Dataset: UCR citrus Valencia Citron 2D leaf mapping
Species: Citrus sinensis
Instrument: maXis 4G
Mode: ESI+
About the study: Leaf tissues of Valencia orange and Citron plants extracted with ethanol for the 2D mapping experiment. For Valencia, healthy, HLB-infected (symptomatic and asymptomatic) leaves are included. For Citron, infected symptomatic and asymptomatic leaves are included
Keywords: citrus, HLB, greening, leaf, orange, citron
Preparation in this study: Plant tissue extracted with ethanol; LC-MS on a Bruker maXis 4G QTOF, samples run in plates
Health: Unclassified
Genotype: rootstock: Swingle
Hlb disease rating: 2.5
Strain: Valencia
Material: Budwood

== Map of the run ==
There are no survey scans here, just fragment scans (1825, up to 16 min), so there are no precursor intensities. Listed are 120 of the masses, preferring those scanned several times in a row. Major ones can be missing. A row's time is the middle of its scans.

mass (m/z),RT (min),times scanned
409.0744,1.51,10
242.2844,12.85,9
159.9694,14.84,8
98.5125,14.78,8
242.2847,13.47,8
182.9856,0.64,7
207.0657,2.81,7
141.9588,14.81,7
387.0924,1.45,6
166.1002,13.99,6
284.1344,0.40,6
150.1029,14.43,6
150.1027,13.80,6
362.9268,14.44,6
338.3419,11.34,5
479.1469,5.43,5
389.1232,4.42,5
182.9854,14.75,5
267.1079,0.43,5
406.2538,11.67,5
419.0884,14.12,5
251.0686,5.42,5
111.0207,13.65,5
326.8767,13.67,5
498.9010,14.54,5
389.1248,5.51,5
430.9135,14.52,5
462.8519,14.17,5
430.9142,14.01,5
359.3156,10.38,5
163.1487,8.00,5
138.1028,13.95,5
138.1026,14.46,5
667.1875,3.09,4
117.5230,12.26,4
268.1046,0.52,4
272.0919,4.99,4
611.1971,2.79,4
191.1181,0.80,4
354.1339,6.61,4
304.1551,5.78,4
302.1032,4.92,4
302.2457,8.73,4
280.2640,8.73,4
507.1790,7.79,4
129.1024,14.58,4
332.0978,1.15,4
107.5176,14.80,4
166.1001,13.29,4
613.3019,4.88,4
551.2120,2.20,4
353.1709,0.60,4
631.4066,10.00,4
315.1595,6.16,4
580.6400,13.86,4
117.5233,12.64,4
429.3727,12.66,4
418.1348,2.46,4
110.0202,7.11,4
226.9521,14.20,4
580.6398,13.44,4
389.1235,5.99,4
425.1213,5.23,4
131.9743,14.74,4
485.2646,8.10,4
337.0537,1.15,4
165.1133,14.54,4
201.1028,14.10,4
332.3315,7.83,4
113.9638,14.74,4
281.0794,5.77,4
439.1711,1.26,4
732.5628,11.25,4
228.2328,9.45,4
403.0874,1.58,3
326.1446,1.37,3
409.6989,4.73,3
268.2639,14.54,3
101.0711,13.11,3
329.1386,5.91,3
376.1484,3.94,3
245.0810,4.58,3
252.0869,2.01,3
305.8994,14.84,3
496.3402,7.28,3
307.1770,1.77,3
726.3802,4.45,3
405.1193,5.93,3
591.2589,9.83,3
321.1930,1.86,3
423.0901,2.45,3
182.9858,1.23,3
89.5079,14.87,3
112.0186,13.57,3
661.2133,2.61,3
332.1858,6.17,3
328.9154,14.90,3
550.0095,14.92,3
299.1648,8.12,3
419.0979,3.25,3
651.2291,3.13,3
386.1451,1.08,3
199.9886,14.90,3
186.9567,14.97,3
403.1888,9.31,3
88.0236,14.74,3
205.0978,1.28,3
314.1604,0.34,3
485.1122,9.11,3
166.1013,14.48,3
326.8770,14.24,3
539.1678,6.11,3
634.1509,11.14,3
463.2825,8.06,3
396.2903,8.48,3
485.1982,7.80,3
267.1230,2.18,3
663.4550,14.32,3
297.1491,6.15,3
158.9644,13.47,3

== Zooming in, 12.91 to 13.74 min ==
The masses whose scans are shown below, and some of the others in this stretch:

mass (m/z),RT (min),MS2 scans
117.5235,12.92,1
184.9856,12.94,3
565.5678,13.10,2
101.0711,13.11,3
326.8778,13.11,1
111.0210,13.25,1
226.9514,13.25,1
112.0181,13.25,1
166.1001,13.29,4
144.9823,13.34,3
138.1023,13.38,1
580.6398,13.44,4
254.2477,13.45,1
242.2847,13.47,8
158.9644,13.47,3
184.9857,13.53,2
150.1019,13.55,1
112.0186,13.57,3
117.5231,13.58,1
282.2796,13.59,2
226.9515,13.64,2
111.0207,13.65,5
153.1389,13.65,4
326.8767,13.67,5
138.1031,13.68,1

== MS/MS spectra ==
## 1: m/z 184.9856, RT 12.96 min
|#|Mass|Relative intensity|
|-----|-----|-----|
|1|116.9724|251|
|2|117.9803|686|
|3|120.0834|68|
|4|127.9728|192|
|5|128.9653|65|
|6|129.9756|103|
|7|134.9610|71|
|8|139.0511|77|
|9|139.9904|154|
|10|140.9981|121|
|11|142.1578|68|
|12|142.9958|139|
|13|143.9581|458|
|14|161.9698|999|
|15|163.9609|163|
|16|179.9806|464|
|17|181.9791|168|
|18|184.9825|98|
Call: Reads as inorganic or metal-containing ion. Confidence 0.80.

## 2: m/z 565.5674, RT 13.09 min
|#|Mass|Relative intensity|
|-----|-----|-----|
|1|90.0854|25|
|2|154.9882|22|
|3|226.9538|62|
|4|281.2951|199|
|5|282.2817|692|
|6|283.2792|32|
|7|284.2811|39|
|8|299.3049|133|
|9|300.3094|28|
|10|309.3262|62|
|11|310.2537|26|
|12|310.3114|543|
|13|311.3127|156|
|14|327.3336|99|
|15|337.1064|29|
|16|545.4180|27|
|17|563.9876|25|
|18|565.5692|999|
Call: Ion formula C36H73N2O2+; adduct and structure open. This scan alone may not settle the call.

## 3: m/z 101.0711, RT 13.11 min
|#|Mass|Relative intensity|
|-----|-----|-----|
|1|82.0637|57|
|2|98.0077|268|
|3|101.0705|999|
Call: Ion formula probably C4H9N2O+. This scan alone may not settle the call.

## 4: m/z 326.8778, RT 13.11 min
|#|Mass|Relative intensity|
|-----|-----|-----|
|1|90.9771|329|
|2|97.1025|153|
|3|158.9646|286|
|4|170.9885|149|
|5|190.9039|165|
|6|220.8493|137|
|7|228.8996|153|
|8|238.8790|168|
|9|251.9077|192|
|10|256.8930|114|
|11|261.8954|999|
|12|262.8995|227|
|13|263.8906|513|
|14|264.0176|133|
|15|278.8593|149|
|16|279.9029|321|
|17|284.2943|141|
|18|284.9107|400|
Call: Reads as inorganic or metal-containing ion. Confidence 0.65.

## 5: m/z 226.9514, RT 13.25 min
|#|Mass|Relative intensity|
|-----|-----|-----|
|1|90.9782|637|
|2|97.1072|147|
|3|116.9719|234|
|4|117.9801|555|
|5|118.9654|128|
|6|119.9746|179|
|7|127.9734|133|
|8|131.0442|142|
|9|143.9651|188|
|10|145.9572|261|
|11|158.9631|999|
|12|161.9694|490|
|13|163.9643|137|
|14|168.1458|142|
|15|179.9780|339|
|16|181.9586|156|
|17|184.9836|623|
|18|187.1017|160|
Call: Reads as salt cluster ion. Confidence 0.65.

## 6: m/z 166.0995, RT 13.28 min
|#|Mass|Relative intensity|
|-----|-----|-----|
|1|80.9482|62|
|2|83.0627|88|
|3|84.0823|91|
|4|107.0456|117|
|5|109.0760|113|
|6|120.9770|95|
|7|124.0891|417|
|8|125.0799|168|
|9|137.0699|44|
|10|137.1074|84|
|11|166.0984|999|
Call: Precursor loses C2H2O to 124.0891. By mass alone: 109.0760 C6H9N2+.

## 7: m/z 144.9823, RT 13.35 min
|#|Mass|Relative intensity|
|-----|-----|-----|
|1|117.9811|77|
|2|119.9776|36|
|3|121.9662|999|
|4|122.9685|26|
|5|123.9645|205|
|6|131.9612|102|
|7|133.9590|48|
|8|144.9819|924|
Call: Reads as inorganic or metal-containing ion. Confidence 0.80.

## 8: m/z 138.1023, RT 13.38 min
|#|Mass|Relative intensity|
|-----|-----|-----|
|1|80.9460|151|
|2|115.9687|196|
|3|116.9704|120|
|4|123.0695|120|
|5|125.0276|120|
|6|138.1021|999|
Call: Ion formula probably C7H12N3+. This scan alone may not settle the call.

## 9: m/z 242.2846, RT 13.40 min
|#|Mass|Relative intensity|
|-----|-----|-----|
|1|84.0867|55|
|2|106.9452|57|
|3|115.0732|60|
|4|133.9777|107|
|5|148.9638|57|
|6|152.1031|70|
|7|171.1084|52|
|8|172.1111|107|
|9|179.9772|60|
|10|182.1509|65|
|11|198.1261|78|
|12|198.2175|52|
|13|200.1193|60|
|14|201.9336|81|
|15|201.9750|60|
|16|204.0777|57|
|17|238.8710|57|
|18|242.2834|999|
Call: Ion formula probably C16H36N+.

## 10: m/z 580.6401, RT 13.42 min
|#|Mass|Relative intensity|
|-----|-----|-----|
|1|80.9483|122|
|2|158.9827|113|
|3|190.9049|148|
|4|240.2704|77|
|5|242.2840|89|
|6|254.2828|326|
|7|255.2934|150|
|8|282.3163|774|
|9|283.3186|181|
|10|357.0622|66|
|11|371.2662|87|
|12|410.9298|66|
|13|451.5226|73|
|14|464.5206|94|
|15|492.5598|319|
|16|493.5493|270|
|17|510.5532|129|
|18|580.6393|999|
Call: Ion formula probably C39H82NO+.

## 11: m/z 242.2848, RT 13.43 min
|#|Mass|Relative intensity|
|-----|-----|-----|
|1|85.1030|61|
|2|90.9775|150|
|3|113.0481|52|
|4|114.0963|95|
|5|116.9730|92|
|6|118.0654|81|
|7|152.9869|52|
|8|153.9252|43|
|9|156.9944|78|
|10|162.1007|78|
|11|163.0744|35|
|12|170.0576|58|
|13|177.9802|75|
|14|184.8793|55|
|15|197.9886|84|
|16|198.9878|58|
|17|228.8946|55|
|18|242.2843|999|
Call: Ion formula probably C16H36N+. This scan alone may not settle the call.

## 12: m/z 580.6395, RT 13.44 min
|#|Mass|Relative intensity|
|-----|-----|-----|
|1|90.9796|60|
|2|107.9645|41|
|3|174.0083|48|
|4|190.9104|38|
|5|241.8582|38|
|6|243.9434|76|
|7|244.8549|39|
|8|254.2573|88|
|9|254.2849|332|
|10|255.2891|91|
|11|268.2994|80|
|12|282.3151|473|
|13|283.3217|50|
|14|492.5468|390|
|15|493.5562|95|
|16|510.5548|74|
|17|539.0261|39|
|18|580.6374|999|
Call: Ion formula probably C39H82NO+.

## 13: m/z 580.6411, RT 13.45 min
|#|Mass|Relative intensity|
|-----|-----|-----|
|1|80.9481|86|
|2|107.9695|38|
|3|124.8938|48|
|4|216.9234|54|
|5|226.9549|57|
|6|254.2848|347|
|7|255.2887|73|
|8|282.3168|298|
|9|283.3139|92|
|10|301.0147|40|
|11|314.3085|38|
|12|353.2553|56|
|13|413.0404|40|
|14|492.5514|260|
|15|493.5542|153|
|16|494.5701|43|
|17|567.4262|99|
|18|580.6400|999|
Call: Ion formula probably C39H82NO+. This scan alone may not settle the call.

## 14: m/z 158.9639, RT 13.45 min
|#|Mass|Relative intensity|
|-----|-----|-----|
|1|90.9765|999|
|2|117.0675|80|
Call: Reads as salt cluster ion. This scan alone may not settle the call. Confidence 0.62.

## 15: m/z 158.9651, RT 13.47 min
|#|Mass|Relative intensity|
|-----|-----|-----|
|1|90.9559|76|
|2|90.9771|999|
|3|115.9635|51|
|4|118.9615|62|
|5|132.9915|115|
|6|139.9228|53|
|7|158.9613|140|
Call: Reads as salt cluster ion. This scan alone may not settle the call. Confidence 0.74.

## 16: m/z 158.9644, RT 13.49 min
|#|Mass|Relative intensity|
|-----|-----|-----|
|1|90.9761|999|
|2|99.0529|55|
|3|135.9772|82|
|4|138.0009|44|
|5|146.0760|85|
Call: Reads as salt cluster ion. Confidence 0.65.

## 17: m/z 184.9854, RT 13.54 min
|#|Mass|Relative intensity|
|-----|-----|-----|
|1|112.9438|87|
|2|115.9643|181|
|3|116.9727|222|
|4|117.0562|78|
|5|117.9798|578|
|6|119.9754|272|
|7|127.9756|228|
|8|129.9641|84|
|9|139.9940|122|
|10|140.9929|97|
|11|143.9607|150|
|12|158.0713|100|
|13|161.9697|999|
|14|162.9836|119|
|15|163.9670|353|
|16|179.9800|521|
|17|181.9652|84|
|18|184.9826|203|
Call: Reads as inorganic or metal-containing ion. Confidence 0.80.

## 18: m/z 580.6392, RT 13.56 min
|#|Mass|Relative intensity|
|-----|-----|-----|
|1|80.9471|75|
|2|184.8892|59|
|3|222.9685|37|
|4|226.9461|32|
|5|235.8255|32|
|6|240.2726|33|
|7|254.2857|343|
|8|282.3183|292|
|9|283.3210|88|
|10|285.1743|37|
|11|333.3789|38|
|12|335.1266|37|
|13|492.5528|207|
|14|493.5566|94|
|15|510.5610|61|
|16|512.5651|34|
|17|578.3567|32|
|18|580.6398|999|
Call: Ion formula probably C39H82NO+.

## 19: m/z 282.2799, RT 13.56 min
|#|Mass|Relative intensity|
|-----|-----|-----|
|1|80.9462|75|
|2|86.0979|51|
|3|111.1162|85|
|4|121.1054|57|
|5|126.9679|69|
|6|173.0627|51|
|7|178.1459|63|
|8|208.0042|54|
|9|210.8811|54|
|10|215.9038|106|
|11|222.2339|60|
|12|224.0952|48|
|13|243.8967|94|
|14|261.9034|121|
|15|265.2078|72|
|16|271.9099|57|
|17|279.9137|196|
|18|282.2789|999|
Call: Ion formula probably C18H36NO+. This scan alone may not settle the call.

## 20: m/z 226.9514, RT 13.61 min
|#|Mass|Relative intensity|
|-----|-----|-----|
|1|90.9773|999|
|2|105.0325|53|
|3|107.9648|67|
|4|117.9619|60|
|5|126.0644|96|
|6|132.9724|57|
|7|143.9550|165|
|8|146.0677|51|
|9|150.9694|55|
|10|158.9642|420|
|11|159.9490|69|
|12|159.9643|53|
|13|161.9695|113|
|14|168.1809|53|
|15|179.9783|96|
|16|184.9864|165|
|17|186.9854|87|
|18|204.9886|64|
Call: Reads as salt cluster ion. Confidence 0.65.

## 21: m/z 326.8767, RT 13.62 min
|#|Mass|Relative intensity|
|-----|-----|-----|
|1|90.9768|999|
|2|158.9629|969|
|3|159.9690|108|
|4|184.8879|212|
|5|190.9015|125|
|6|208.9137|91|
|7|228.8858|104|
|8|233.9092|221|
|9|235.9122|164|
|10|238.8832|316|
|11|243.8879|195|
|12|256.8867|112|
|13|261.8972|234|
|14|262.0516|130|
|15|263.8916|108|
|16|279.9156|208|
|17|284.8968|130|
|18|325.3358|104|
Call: Reads as inorganic or metal-containing ion. Confidence 0.65.

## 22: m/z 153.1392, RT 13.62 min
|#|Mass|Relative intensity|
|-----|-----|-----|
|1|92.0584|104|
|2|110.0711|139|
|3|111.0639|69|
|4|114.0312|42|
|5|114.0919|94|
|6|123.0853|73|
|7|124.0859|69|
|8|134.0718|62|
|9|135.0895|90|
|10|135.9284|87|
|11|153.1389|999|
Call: Ion formula probably C9H17N2+. This scan alone may not settle the call.

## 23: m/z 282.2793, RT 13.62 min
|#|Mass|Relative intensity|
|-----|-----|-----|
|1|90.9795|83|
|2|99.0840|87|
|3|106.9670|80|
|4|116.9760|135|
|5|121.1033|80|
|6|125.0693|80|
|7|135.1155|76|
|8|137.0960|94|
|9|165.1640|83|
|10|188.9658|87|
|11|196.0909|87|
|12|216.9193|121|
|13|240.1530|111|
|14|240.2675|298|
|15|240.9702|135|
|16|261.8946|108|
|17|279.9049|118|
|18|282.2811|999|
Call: Ion formula probably C18H36NO+.

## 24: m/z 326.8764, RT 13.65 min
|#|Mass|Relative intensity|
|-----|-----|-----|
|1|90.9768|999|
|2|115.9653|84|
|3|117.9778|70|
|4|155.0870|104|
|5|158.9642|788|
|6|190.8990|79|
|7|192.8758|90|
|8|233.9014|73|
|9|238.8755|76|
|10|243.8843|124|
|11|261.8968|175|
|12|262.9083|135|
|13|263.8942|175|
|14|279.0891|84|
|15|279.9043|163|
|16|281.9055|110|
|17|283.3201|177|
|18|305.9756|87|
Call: Reads as inorganic or metal-containing ion. Confidence 0.65.

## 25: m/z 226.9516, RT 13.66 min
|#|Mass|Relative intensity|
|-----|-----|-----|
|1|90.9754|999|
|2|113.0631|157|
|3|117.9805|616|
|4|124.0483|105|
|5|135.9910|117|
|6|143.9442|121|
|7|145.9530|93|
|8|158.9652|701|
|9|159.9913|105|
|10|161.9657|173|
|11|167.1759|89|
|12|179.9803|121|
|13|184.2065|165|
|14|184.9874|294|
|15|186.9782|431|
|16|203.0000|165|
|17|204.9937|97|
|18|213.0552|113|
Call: Reads as salt cluster ion. Confidence 0.65.

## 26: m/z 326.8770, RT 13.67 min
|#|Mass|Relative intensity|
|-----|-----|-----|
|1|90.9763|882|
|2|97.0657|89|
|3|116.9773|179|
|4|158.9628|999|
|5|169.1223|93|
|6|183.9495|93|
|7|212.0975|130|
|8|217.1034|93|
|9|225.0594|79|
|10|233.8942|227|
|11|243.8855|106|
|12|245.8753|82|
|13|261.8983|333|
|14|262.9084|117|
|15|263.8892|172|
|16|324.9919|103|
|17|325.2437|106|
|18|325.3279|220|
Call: Reads as inorganic or metal-containing ion. Confidence 0.65.

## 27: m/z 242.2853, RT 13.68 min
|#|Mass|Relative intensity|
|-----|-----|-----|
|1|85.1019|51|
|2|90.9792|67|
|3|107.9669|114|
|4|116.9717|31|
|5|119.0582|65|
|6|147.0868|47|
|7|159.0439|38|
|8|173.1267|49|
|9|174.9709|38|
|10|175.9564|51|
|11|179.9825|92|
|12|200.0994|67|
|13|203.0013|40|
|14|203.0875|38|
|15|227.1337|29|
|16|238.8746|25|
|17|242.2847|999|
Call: Ion formula probably C16H36N+. This scan alone may not settle the call.

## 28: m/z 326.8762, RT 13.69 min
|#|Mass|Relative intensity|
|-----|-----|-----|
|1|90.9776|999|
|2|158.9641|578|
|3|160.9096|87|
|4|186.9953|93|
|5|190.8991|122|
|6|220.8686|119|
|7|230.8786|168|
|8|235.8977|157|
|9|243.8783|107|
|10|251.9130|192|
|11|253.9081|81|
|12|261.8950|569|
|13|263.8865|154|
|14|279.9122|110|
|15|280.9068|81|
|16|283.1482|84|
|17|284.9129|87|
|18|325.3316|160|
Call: Reads as inorganic or metal-containing ion. Confidence 0.65.

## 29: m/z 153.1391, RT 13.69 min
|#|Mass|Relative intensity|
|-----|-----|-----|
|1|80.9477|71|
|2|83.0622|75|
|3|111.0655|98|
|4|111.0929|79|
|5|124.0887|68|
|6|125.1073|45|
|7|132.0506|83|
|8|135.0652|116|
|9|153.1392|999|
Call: Ion formula C9H17N2+; adduct and structure open. This scan alone may not settle the call.

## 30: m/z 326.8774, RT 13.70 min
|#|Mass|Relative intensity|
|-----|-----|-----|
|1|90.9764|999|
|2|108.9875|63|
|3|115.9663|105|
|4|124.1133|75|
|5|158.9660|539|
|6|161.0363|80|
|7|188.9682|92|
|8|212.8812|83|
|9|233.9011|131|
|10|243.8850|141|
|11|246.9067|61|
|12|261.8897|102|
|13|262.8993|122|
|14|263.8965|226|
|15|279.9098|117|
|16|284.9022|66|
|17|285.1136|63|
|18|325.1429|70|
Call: Reads as inorganic or metal-containing ion. Confidence 0.65.

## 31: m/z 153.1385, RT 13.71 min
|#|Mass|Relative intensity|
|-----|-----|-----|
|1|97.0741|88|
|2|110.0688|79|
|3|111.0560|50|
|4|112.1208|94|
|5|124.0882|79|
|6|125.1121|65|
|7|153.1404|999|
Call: Ion formula probably C9H17N2+.

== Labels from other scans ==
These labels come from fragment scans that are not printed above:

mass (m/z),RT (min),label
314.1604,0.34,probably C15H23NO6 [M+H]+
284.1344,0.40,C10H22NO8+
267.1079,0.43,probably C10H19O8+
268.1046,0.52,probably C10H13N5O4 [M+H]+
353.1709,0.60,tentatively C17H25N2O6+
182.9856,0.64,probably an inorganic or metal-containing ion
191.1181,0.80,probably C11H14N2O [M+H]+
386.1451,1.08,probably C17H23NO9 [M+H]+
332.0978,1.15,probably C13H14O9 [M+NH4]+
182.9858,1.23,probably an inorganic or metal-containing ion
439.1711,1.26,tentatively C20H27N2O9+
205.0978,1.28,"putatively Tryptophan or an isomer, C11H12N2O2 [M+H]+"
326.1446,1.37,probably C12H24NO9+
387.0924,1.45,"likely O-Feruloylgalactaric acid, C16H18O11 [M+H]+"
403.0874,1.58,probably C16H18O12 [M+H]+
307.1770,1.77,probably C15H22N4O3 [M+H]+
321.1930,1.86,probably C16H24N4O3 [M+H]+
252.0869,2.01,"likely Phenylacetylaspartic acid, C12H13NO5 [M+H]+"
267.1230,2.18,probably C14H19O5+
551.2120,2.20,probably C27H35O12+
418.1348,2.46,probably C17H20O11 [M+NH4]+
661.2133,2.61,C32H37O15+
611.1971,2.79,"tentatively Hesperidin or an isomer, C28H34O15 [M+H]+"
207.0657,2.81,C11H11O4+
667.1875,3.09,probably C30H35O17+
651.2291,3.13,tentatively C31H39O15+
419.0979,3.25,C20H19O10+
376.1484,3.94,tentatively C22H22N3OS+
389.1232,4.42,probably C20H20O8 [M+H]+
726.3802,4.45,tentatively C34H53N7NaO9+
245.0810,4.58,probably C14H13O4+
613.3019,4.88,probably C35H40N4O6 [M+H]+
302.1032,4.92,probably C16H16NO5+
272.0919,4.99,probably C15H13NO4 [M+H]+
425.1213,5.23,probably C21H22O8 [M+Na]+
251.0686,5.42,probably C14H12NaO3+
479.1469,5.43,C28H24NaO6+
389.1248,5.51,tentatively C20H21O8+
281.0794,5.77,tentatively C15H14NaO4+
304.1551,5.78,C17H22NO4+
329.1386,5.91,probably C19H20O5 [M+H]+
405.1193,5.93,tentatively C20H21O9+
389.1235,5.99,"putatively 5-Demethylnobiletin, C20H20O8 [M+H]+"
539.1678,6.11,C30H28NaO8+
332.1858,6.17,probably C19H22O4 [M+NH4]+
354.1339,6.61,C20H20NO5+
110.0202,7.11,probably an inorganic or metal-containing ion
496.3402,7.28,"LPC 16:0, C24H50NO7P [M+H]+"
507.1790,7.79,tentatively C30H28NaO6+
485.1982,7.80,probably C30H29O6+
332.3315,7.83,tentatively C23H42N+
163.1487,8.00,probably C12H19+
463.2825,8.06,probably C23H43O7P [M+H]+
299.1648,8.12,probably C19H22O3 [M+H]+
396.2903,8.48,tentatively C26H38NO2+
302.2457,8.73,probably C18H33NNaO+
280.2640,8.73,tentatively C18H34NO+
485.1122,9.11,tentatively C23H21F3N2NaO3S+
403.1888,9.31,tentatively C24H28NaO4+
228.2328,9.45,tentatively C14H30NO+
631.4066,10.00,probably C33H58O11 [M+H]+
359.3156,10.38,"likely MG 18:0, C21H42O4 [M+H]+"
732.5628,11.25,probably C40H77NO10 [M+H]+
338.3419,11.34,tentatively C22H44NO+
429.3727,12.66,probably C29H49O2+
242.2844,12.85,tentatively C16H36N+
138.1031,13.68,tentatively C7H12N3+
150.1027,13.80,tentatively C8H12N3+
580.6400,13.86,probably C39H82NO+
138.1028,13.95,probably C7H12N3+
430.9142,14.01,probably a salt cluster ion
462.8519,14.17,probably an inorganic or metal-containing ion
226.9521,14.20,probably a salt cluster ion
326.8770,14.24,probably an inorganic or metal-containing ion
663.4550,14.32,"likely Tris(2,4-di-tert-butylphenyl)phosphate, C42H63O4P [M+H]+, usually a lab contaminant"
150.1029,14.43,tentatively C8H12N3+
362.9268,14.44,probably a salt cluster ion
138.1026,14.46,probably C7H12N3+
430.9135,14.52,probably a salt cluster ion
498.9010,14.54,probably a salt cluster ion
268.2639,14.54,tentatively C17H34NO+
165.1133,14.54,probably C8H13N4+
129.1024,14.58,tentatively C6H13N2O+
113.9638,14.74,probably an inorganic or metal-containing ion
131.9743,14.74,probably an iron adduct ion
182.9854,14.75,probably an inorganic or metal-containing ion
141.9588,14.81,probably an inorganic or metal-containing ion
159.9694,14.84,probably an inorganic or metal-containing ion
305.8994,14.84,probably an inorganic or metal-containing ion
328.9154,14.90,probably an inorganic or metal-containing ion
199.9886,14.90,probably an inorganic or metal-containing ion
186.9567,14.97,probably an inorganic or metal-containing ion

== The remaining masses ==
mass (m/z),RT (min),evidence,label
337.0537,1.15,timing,probably [M+Na]+ of the molecule that gives 332.0978 (C13H14O9)
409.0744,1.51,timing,probably [M+Na]+ of the molecule that gives 387.0924 (likely O-Feruloylgalactaric acid)
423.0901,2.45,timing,probably [M+Na]+ of the molecule that gives 418.1348 (C17H20O11)
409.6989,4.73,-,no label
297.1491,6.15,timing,probably [M+H-H2O]+ of the molecule that gives 332.1858 (C19H22O4)
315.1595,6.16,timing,probably [M+H]+ of the molecule that gives 332.1858 (C19H22O4)
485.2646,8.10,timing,probably [M+Na]+ of the molecule that gives 463.2825 (C23H43O7P)
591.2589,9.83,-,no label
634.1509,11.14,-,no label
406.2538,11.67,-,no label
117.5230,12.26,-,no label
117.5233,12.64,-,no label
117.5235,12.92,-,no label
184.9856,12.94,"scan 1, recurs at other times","probably an inorganic or metal-containing ion (perhaps background, or a peak's tail)"
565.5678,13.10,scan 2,probably C36H73N2O2+
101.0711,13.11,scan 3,tentatively C4H9N2O+
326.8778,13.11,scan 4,probably an inorganic or metal-containing ion
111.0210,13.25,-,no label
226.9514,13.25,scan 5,probably a salt cluster ion
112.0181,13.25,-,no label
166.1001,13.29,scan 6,no label
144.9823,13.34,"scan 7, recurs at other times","probably an inorganic or metal-containing ion (perhaps background, or a peak's tail)"
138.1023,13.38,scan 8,tentatively C7H12N3+
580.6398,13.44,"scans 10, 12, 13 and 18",tentatively C39H82NO+
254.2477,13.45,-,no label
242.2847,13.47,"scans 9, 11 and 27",tentatively C16H36N+
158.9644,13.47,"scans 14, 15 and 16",probably a salt cluster ion
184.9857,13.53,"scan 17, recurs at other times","probably an inorganic or metal-containing ion (perhaps background, or a peak's tail)"
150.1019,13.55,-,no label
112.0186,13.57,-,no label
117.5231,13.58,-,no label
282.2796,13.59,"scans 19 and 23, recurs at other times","tentatively C18H36NO+ (perhaps background, or a peak's tail)"
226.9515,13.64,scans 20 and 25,probably a salt cluster ion
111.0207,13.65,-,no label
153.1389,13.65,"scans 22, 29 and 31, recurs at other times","tentatively C9H17N2+ (perhaps background, or a peak's tail)"
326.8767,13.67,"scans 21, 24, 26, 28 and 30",probably an inorganic or metal-containing ion
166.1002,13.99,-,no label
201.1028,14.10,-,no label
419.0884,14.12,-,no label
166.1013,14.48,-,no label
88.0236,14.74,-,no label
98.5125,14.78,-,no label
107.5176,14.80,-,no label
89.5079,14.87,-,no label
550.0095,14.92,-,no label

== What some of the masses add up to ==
- At 1.15 min, 2 masses probably come from one molecule, C13H14O9: 332.0978 [M+NH4]+ and 337.0537 [M+Na]+.
- At 1.45 min, 2 masses probably come from one molecule, likely O-Feruloylgalactaric acid (C16H18O11): 387.0924 [M+H]+ and 409.0744 [M+Na]+.
- At 2.46 min, 2 masses probably come from one molecule, C17H20O11: 418.1348 [M+NH4]+ and 423.0901 [M+Na]+.
- At 6.17 min, 3 masses probably come from one molecule, C19H22O4: 332.1858 [M+NH4]+, 315.1595 [M+H]+ and 297.1491 [M+H-H2O]+.
- At 8.06 min, 2 masses probably come from one molecule, C23H43O7P: 463.2825 [M+H]+ and 485.2646 [M+Na]+.